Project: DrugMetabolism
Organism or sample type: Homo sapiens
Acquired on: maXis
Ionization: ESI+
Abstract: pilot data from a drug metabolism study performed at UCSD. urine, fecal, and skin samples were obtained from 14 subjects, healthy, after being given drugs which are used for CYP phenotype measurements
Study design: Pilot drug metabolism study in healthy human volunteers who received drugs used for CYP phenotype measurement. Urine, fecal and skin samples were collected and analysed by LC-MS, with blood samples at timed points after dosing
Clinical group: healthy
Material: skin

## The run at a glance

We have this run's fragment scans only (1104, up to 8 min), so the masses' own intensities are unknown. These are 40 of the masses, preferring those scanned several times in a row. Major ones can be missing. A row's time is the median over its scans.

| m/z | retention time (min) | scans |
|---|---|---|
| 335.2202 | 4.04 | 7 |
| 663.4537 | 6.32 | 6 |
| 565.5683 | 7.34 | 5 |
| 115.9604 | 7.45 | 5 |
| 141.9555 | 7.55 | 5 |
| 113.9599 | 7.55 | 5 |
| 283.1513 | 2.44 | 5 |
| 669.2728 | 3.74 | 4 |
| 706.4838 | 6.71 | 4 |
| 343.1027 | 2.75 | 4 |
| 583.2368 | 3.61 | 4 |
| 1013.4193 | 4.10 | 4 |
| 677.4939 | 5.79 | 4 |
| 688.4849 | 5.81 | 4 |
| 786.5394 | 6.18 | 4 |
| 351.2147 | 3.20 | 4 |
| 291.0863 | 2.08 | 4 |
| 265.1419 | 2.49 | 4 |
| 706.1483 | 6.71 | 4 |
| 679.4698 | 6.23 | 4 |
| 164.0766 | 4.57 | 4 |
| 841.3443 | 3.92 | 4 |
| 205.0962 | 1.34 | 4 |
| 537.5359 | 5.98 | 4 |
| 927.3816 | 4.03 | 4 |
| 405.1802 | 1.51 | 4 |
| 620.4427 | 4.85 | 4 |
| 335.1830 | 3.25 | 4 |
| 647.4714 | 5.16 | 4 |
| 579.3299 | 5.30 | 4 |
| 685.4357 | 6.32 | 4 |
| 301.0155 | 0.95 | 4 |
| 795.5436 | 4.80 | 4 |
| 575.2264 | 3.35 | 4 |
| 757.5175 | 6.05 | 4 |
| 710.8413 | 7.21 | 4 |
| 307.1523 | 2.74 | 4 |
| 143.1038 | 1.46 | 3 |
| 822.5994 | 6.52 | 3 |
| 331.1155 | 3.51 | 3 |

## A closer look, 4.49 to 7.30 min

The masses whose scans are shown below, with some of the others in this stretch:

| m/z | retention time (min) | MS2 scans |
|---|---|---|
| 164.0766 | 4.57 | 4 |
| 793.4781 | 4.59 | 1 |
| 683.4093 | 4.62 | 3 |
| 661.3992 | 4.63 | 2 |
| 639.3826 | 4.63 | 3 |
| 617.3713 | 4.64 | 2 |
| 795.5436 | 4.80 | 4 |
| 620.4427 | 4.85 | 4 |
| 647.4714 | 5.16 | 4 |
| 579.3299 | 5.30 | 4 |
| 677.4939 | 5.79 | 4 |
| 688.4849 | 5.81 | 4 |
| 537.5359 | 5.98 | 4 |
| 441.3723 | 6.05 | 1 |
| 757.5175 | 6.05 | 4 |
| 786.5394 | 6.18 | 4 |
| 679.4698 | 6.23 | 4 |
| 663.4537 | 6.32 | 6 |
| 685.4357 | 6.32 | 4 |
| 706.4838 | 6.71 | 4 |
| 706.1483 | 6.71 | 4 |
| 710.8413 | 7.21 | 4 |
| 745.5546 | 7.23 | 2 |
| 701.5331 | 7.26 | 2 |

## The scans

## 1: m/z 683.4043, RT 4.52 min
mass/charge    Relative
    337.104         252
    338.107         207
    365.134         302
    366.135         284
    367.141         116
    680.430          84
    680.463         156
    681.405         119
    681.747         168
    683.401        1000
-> Ion formula probably C42H55N2O6+. Another ion of the same compound would help confirm this.
Annotated peaks: 337.104 C20H17O5+; 367.141 C24H19N2O2+; 683.401 C42H55N2O6+ (precursor)

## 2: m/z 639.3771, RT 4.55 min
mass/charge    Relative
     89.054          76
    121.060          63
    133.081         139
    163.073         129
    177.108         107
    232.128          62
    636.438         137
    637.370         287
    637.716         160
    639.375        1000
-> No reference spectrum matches. No formula scored well.

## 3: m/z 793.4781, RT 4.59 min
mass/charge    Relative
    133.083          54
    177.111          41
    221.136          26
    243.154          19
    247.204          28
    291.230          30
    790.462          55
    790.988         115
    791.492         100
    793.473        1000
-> Ion formula probably C36H73O18+.

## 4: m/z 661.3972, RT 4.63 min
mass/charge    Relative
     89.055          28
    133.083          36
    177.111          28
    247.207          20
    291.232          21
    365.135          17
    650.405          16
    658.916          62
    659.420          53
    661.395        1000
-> Ion formula probably C30H61O15+.

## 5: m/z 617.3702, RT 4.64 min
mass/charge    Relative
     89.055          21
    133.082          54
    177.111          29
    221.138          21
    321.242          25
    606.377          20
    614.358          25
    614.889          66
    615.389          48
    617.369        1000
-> Ion formula probably C28H57O14+. A better scan would help confirm this.

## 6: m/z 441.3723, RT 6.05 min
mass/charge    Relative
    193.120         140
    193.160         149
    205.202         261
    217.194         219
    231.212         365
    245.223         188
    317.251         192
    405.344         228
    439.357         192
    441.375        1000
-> Ion formula probably C30H49O2+.

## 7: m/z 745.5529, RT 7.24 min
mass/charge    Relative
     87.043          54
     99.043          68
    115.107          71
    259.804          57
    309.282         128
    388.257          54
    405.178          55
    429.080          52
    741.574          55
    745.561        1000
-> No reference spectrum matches. No formula scored well. By mass alone: 87.043 C4H7O2+.

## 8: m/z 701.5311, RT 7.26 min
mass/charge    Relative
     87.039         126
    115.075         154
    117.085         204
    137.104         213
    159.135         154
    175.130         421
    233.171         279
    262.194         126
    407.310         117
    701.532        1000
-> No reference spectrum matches. No formula scored well.

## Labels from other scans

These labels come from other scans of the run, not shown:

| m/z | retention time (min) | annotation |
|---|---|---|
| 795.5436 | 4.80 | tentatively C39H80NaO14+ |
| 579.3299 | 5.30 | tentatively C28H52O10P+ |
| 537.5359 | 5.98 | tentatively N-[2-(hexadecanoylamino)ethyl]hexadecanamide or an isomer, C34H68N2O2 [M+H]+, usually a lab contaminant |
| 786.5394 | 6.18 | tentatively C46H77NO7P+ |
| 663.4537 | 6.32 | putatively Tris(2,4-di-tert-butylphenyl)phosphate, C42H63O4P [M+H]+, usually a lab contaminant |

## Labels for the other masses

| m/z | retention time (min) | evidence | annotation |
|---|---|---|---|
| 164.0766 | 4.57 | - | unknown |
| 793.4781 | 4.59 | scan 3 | tentatively C36H73O18+, in a PEG-type series, so probably a contaminant |
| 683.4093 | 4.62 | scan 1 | tentatively C42H55N2O6+ |
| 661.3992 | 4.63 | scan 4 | tentatively C30H61O15+, in a PEG-type series, so probably a contaminant |
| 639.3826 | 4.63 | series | probably a PEG-type polymer or detergent, in a series with steps of C2H4O |
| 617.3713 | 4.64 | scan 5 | tentatively C28H57O14+, in a PEG-type series, so probably a contaminant |
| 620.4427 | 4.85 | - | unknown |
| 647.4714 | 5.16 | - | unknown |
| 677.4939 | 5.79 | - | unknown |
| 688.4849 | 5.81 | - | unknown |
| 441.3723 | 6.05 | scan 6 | tentatively C30H49O2+ |
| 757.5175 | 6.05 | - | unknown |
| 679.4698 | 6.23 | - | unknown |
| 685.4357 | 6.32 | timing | probably [M+Na]+ of the molecule that gives 663.4537 (putatively Tris(2,4-di-tert-butylphenyl)phosphate), usually a lab contaminant |
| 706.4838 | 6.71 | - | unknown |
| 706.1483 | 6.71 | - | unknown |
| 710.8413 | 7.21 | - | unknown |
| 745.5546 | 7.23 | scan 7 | unknown |
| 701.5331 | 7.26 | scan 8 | unknown |

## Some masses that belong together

- At 6.32 min, 2 masses probably come from one molecule, putatively Tris(2,4-di-tert-butylphenyl)phosphate (C42H63O4P), usually a lab contaminant: 663.4537 [M+H]+ and 685.4357 [M+Na]+.